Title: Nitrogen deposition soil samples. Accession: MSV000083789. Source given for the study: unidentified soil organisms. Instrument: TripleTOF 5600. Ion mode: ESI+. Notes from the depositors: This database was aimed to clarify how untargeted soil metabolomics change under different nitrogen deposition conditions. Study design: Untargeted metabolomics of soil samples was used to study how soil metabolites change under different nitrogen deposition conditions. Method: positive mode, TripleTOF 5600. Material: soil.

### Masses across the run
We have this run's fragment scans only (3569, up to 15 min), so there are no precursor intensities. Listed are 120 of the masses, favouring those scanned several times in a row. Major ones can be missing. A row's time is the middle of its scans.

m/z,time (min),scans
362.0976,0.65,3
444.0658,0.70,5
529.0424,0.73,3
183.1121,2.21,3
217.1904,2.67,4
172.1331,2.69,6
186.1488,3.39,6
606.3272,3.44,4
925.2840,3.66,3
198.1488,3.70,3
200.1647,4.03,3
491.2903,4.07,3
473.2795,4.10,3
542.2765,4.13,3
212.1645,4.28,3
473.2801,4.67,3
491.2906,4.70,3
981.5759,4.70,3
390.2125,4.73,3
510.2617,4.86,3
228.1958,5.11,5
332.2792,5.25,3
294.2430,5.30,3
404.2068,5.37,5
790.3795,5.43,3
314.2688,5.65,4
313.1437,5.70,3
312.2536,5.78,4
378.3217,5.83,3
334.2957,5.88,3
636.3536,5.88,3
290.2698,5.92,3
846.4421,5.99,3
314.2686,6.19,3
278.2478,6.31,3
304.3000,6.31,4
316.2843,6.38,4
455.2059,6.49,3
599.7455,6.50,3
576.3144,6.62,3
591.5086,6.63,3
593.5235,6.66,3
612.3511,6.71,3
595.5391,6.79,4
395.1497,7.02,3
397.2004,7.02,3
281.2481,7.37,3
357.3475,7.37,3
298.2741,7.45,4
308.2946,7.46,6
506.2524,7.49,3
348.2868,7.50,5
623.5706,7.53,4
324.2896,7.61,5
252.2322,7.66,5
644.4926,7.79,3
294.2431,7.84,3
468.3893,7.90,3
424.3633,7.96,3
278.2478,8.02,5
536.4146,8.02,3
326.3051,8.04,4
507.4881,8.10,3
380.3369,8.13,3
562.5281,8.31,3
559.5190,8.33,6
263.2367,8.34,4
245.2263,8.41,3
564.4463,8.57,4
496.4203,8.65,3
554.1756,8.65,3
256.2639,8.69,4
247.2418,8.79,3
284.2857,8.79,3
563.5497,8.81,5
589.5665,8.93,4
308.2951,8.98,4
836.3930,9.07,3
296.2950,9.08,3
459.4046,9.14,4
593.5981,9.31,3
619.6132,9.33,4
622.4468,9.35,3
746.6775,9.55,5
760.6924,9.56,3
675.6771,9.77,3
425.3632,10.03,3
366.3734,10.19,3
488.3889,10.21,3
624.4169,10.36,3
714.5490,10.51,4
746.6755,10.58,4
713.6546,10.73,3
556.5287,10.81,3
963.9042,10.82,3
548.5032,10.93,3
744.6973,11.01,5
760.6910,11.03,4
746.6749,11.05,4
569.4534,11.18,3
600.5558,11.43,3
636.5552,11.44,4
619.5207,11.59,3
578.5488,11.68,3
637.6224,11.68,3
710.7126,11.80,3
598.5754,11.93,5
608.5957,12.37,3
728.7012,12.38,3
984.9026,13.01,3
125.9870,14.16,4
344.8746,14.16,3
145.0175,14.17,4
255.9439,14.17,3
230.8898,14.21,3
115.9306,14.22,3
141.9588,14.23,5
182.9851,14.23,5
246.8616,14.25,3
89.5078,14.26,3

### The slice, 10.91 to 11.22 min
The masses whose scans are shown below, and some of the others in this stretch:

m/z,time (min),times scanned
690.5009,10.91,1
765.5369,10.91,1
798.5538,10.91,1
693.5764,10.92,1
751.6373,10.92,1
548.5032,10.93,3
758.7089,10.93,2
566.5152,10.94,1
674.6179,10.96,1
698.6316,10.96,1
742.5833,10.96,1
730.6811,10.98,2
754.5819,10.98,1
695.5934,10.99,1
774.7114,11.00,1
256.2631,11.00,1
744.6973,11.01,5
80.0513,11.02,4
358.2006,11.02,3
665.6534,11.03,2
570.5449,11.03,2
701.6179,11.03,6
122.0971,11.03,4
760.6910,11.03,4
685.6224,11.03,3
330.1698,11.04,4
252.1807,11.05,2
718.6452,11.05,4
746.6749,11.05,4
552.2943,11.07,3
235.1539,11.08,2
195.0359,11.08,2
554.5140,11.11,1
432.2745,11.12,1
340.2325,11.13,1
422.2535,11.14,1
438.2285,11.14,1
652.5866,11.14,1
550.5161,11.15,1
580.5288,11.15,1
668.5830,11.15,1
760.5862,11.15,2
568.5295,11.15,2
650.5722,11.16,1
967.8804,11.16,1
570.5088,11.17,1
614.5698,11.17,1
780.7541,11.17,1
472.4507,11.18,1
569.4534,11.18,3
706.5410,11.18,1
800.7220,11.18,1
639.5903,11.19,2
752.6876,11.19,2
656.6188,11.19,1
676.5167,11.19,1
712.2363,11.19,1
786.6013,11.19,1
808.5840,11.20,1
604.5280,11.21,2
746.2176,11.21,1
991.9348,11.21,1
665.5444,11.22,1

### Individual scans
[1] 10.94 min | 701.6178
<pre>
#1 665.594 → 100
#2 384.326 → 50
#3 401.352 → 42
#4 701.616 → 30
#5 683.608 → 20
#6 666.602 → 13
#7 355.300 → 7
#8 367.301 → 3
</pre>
Tentatively CCCCCCC(O)CCCCCCCCCCC(=O)NCc1cccc(CNC(=O)CCCCCCCCCCC(O)CCCCCC)c1 or a related isomer (C44H80N2O4, [M+H]+). Estimated probability 0.55.
Annotated peaks:
701.616: precursor
683.608: C44H79N2O3+ loss of H2O
665.594: C44H77N2O2+ loss of 2 H2O
401.352: C26H45N2O+
384.326: C26H42NO+
355.300: C25H39O+

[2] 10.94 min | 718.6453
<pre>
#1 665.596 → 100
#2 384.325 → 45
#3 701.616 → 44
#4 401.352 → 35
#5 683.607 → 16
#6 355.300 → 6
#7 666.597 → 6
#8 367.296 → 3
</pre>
C44H84N3O4+; most likely C44H80N2O4 as [M+NH4]+. No structure assigned. Estimated probability 0.72.
Annotated peaks:
701.616: C44H81N2O4+ loss of NH3
683.607: C44H79N2O3+ loss of H2O + NH3
665.596: C44H77N2O2+ loss of 2 H2O + NH3
401.352: C26H45N2O+
355.300: C25H39O+

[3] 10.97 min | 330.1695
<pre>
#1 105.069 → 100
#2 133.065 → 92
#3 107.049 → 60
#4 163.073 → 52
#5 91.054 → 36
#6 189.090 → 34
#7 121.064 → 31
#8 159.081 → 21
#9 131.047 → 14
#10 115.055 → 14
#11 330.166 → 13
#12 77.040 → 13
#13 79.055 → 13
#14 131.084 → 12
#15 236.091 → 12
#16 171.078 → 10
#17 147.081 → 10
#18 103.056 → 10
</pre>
Tentatively c1cc(OCC2CO2)ccc1Cc1ccc(OCC2CO2)cc1 or a related isomer (C19H20O4, [M+NH4]+). Estimated probability 0.56.
Annotated peaks:
330.166: precursor
236.091: C12H14NO4+ loss of C7H10
189.090: C12H13O2+ loss of C7H11NO2
159.081: C11H11O+ loss of C8H13NO3
147.081: C10H11O+ loss of C9H13NO3
133.065: C9H9O+ loss of C10H15NO3
131.084: C10H11+ loss of C9H13NO4
131.047: C9H7O+ loss of C10H17NO3
121.064: C8H9O+
115.055: C9H7+
107.049: C7H7O+
105.069: C8H9+
103.056: C8H7+
91.054: C7H7+
79.055: C6H7+
77.040: C6H5+
Candidates for C19H20O4 [M+NH4]+, with the chance of each:
c1cc(OCC2CO2)ccc1Cc1ccc(OCC2CO2)cc1 30%
c1ccc(OCC2CO2)c(Cc2ccccc2OCC2CO2)c1 12%
c1ccc(OCC2CO2)c(Cc2ccc(OCC3CO3)cc2)c1 7%
none of these 51%

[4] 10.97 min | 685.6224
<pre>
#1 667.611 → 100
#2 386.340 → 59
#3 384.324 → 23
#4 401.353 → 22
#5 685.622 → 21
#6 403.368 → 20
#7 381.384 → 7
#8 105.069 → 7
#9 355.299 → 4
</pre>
C44H81N2O3+; most likely C44H80N2O3 as [M+H]+. No structure assigned. Estimated probability 0.88.
Annotated peaks:
685.622: precursor
667.611: C44H79N2O2+ loss of H2O
403.368: C26H47N2O+
401.353: C26H45N2O+
386.340: C26H44NO+
384.324: C26H42NO+
381.384: C24H49N2O+
105.069: C8H9+
Candidates for C44H80N2O3 [M+H]+, with the chance of each:
CCCCCCCCCCCCCCCCCC(=O)NCc1cccc(CNC(=O)CCCCCCCCCCC(O)CCCCCC)c1 23%
CCCCCCCCCCCCCCCCCC(=O)NCc1cccc(CNC(=O)CCCCCCCCCCCCCCCCCO)c1 (in silico) 3%
none of these 74%

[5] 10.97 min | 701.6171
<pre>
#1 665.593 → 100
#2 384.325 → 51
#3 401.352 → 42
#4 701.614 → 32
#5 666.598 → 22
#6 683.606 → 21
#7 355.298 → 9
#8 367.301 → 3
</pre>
Tentatively CCCCCCC(O)CCCCCCCCCCC(=O)NCc1cccc(CNC(=O)CCCCCCCCCCC(O)CCCCCC)c1 or a related isomer (C44H80N2O4, [M+H]+). Estimated probability 0.55. Likely class: Fatty Acyls.
Annotated peaks:
701.614: precursor
683.606: C44H79N2O3+ loss of H2O
665.593: C44H77N2O2+ loss of 2 H2O
401.352: C26H45N2O+
384.325: C26H42NO+

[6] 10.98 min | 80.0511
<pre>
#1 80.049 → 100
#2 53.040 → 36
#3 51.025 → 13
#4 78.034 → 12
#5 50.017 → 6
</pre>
Composition C5H6N+; not identified further.

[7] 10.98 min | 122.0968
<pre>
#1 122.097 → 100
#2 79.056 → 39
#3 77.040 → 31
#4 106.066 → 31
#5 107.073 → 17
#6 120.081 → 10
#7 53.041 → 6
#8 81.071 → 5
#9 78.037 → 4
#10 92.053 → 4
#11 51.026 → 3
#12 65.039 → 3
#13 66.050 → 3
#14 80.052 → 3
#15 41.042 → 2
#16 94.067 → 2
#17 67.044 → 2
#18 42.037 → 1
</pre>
C8H12N+; most likely C8H11N as [M+H]+. No structure assigned. This scan alone may not settle the call. Estimated probability 0.83.
Annotated peaks:
122.097: precursor
106.066: C7H8N+ loss of CH4
81.071: C6H9+ loss of C2H3N
79.056: C6H7+ loss of C2H5N
65.039: C5H5+ loss of C3H7N
Candidates for C8H11N [M+H]+, with the chance of each:
2,4,6-Trimethylpyridine, Cc1cc(C)nc(C)c1 17%
3,5-Xylidine, Cc1cc(C)cc(N)c1 3%
2,3-Xylidine, Cc1cccc(N)c1C 3%
2,4-Dimethylaniline, Cc1ccc(N)c(C)c1 3%
none of these 74%

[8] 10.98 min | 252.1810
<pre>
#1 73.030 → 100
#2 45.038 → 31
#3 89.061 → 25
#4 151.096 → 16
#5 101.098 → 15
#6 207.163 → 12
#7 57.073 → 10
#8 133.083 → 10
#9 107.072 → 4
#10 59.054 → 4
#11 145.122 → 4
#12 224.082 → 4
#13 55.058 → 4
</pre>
Composition C11H26NO5+; not identified further. Another ion of the same compound would help confirm this. Much of the strong signal is not assigned to this ion.

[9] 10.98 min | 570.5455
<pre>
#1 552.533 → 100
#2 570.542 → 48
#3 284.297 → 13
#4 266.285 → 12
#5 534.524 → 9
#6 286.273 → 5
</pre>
A weak lead: Cer 35:0;O3, C35H71NO4, [M+H]+. Estimated probability 0.50.
Annotated peaks:
570.542: precursor
552.533: C35H70NO3+ loss of H2O
534.524: C35H68NO2+ loss of 2 H2O
286.273: C17H36NO2+
284.297: C18H38NO+
266.285: C18H36N+

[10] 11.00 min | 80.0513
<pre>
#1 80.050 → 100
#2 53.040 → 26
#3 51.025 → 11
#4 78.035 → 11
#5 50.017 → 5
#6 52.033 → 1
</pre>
Composition C5H6N+; not identified further.

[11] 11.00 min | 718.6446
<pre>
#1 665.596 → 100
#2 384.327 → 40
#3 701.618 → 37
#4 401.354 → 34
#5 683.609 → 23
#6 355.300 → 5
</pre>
C44H84N3O4+; most likely C44H80N2O4 as [M+NH4]+. No structure assigned. Estimated probability 0.72.
Annotated peaks:
701.618: C44H81N2O4+ loss of NH3
683.609: C44H79N2O3+ loss of H2O + NH3
665.596: C44H77N2O2+ loss of 2 H2O + NH3
401.354: C26H45N2O+
384.327: C26H42NO+
355.300: C25H39O+

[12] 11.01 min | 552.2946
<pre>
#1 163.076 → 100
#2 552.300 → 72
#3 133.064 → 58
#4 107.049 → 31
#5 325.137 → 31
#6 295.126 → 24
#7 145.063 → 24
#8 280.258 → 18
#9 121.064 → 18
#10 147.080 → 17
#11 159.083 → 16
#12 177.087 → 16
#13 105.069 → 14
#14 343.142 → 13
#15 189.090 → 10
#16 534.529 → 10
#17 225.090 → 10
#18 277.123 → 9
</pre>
Tentative composition C32H42NO7+. Estimated probability 0.80.
Annotated peaks:
552.300: precursor
277.123: C19H17O2+
225.090: C15H13O2+
189.090: C12H13O2+
163.076: C10H11O2+
147.080: C10H11O+
145.063: C10H9O+
133.064: C9H9O+
121.064: C8H9O+
107.049: C7H7O+
105.069: C8H9+

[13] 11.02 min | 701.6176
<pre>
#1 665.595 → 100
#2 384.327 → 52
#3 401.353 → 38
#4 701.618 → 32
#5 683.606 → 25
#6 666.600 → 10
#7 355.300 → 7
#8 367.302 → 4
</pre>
Tentatively CCCCCCC(O)CCCCCCCCCCC(=O)NCc1cccc(CNC(=O)CCCCCCCCCCC(O)CCCCCC)c1 or a related isomer (C44H80N2O4, [M+H]+). Estimated probability 0.55.
Annotated peaks:
701.618: precursor
683.606: C44H79N2O3+ loss of H2O
665.595: C44H77N2O2+ loss of 2 H2O
401.353: C26H45N2O+
384.327: C26H42NO+
355.300: C25H39O+

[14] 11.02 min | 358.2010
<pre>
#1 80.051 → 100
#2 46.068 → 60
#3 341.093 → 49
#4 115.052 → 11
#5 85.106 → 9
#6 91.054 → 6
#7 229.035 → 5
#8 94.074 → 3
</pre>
Tentative composition C21H28NO4+.

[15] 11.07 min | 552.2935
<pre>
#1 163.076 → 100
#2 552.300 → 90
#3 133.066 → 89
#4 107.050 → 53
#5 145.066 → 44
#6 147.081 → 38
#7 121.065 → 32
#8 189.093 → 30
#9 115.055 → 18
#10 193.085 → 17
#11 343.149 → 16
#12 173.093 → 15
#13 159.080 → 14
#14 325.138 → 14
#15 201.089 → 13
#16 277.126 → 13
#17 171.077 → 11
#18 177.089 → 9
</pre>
Tentative composition C32H42NO7+. This scan alone may not settle the call. Estimated probability 0.79.
Annotated peaks:
552.300: precursor
277.126: C12H21O7+
201.089: C13H13O2+
193.085: C11H13O3+
177.089: C11H13O2+
163.076: C10H11O2+
159.080: C11H11O+
147.081: C10H11O+
145.066: C10H9O+
133.066: C9H9O+
121.065: C8H9O+
115.055: C9H7+
107.050: C7H7O+

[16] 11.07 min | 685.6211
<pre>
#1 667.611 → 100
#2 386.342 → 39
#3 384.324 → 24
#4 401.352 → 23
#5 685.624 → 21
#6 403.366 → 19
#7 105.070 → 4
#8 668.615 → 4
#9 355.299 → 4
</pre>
C44H81N2O3+; most likely C44H80N2O3 as [M+H]+. No structure assigned. Estimated probability 0.88.
Annotated peaks:
685.624: precursor
667.611: C44H79N2O2+ loss of H2O
403.366: C26H47N2O+
401.352: C26H45N2O+
386.342: C26H44NO+
384.324: C26H42NO+
105.070: C8H9+
Candidates for C44H80N2O3 [M+H]+, with the chance of each:
CCCCCCCCCCCCCCCCCC(=O)NCc1cccc(CNC(=O)CCCCCCCCCCC(O)CCCCCC)c1 23%
CCCCCCCCCCCCCCCCCC(=O)NCc1cccc(CNC(=O)CCCCCCCCCCCCCCCCCO)c1 (in silico) 3%
none of these 74%

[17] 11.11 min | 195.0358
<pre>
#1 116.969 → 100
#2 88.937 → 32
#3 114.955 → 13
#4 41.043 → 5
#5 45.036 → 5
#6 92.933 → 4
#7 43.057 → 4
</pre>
Likely inorganic or metal-containing ion. Estimated probability 0.80.

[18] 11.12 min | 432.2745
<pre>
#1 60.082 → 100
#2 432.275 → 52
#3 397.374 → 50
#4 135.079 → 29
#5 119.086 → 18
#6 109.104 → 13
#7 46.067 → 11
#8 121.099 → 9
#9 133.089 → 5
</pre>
Tentative composition C25H38NO5+. Another ion of the same compound would help confirm this. Estimated probability 0.89.
Annotated peaks:
432.275: precursor
135.079: C9H11O+
121.099: C9H13+
119.086: C9H11+
60.082: C3H10N+

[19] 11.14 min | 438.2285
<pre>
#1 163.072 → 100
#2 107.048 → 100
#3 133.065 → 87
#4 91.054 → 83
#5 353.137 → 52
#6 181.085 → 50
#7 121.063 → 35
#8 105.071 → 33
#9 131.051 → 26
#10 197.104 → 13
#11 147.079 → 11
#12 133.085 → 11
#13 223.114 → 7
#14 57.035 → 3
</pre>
Tentative composition C26H32NO5+. Estimated probability 0.68.
Annotated peaks:
353.137: C21H21O5+ loss of C5H11N
181.085: C10H13O3+
147.079: C10H11O+
133.065: C9H9O+
121.063: C8H9O+
107.048: C7H7O+
105.071: C8H9+
91.054: C7H7+

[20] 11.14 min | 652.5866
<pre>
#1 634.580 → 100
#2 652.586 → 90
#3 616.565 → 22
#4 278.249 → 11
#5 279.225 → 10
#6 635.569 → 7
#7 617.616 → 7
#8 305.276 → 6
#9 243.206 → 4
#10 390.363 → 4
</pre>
Probably Cer 40:2;O4, C40H77NO5, as [M+H]+. Estimated probability 0.79.
Annotated peaks:
652.586: precursor
634.580: C40H76NO4+ loss of H2O
616.565: C40H74NO3+ loss of 2 H2O
278.249: C18H32NO+

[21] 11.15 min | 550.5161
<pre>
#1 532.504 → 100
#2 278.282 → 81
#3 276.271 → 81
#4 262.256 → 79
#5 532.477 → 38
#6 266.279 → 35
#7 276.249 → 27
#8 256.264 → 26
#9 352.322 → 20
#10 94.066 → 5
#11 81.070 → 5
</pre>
C35H68NO3+; most likely C35H67NO3 as [M+H]+. No structure assigned. Estimated probability 0.77.
Annotated peaks:
532.504: C35H66NO2+ loss of H2O
352.322: C22H42NO2+ loss of C13H26O
278.282: C19H36N+
276.271: C19H34N+
256.264: C16H34NO+
94.066: C6H8N+
81.070: C6H9+

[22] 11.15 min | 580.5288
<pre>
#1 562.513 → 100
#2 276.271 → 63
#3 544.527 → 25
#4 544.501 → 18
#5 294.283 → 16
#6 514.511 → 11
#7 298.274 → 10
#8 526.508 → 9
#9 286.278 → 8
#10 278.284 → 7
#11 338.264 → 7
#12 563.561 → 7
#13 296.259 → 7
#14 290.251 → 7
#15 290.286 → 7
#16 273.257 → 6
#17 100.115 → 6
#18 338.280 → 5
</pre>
Tentative composition C36H70NO4+. This scan alone may not settle the call. Estimated probability 0.85.
Annotated peaks:
562.513: C36H68NO3+ loss of H2O
298.274: C18H36NO2+
296.259: C18H34NO2+
290.286: C20H36N+
278.284: C19H36N+
276.271: C19H34N+
273.257: C20H33+

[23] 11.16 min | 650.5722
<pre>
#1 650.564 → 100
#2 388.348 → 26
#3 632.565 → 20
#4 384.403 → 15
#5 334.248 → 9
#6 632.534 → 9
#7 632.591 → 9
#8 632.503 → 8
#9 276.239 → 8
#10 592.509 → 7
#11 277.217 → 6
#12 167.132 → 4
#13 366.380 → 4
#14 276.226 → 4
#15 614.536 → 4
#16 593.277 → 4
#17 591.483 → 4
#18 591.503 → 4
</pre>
Tentative composition C40H76NO5+.

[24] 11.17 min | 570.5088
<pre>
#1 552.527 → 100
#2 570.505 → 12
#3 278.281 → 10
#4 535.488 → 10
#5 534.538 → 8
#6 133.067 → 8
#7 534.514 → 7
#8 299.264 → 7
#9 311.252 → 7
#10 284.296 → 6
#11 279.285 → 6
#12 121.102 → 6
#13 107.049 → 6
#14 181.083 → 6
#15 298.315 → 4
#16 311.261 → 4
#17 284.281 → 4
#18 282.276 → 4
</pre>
Tentative composition C34H68NO5+. Much of the strong signal is not assigned to this ion.

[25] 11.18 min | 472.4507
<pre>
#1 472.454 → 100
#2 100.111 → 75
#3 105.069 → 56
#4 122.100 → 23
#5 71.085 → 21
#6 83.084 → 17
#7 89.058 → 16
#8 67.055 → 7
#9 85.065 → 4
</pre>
Likely N-(2-phenylethyl) tetracosanamide, CCCCCCCCCCCCCCCCCCCCCCCC(=O)NCCc1ccccc1 or a close isomer (C32H57NO, [M+H]+). Estimated probability 0.79. Likely class: Fatty Acyls.
Annotated peaks:
472.454: precursor
105.069: C8H9+
100.111: C6H14N+
85.065: C5H9O+
71.085: C5H11+
67.055: C5H7+

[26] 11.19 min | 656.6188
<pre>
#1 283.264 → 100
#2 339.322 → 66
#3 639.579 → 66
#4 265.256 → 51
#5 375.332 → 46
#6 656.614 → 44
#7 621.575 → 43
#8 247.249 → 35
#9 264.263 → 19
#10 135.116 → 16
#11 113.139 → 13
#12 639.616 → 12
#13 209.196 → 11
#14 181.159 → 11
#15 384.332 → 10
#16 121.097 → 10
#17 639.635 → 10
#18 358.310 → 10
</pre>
Composition C40H82NO5+; not identified further. Estimated probability 0.94.
Annotated peaks:
656.614: precursor
621.575: C40H77O4+ loss of H2O + NH3
358.310: C24H40NO+
339.322: C22H43O2+
283.264: C18H35O2+
181.159: C12H21O+
135.116: C10H15+

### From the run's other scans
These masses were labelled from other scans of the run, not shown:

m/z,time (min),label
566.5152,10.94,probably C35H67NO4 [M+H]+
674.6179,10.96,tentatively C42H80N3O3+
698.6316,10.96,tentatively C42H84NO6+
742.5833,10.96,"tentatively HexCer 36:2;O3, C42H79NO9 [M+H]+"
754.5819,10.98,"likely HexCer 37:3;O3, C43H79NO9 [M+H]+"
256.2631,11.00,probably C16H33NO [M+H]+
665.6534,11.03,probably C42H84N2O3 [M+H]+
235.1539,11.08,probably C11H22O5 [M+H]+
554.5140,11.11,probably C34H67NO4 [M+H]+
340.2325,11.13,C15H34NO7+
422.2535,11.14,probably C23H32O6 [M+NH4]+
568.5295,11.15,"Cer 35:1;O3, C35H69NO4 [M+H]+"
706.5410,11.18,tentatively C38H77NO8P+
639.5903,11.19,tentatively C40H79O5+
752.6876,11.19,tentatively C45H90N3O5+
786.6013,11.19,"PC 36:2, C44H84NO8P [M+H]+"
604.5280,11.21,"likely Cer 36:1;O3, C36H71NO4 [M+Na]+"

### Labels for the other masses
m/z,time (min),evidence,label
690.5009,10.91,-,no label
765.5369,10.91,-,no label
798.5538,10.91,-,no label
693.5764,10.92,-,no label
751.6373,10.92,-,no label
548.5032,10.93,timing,probably [M+H-H2O]+ of the molecule that gives 566.5152 (C35H67NO4)
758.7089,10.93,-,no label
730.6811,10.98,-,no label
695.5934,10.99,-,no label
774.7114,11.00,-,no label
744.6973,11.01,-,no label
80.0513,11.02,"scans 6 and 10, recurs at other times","probably C5H6N+ (perhaps background, or a peak's tail)"
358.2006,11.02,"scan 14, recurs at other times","tentatively C21H28NO4+ (perhaps background, or a peak's tail)"
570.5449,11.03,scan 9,"tentatively Cer 35:0;O3, C35H71NO4 [M+H]+"
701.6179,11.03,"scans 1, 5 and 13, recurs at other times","tentatively CCCCCCC(O)CCCCCCCCCCC(=O)NCc1cccc(CNC(=O)CCCCCCCCCCC(O)CCCCCC)c1 or an isomer, C44H80N2O4 [M+H]+, usually a lab contaminant (perhaps background, or a peak's tail)"
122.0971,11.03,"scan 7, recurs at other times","probably C8H11N [M+H]+ (perhaps background, or a peak's tail)"
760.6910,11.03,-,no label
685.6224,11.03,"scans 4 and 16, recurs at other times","probably C44H80N2O3 [M+H]+ (perhaps background, or a peak's tail)"
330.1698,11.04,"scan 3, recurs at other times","tentatively c1cc(OCC2CO2)ccc1Cc1ccc(OCC2CO2)cc1 or an isomer, C19H20O4 [M+NH4]+, usually a lab contaminant (perhaps background, or a peak's tail)"
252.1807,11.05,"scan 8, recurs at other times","probably C11H26NO5+ (the spectrum may be mixed) (perhaps background, or a peak's tail)"
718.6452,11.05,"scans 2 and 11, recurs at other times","probably C44H80N2O4 [M+NH4]+ (perhaps background, or a peak's tail)"
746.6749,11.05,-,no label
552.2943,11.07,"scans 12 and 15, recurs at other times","tentatively C32H42NO7+ (perhaps background, or a peak's tail)"
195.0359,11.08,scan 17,probably an inorganic or metal-containing ion
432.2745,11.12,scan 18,tentatively C25H38NO5+
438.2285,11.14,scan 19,tentatively C26H32NO5+
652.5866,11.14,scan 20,"likely Cer 40:2;O4, C40H77NO5 [M+H]+"
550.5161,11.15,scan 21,probably C35H67NO3 [M+H]+
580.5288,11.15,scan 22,tentatively C36H70NO4+
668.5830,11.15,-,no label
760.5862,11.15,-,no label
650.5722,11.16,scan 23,tentatively C40H76NO5+
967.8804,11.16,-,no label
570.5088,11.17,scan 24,tentatively C34H68NO5+ (the spectrum may be mixed)
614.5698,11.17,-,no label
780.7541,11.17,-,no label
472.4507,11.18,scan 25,"likely N-(2-phenylethyl) tetracosanamide or an isomer, C32H57NO [M+H]+"
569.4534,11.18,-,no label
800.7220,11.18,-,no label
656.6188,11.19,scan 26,C40H82NO5+
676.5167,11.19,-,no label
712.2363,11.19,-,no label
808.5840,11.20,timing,probably [M+Na]+ of the molecule that gives 786.6013 (PC 36:2)
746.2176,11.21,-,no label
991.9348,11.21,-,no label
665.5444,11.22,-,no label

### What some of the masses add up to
- At 10.94 min, 2 masses probably come from one molecule, C35H67NO4: 566.5152 [M+H]+ and 548.5032 [M+H-H2O]+.
- At 11.19 min, 2 masses probably come from one molecule, PC 36:2 (C44H84NO8P): 786.6013 [M+H]+ and 808.5840 [M+Na]+.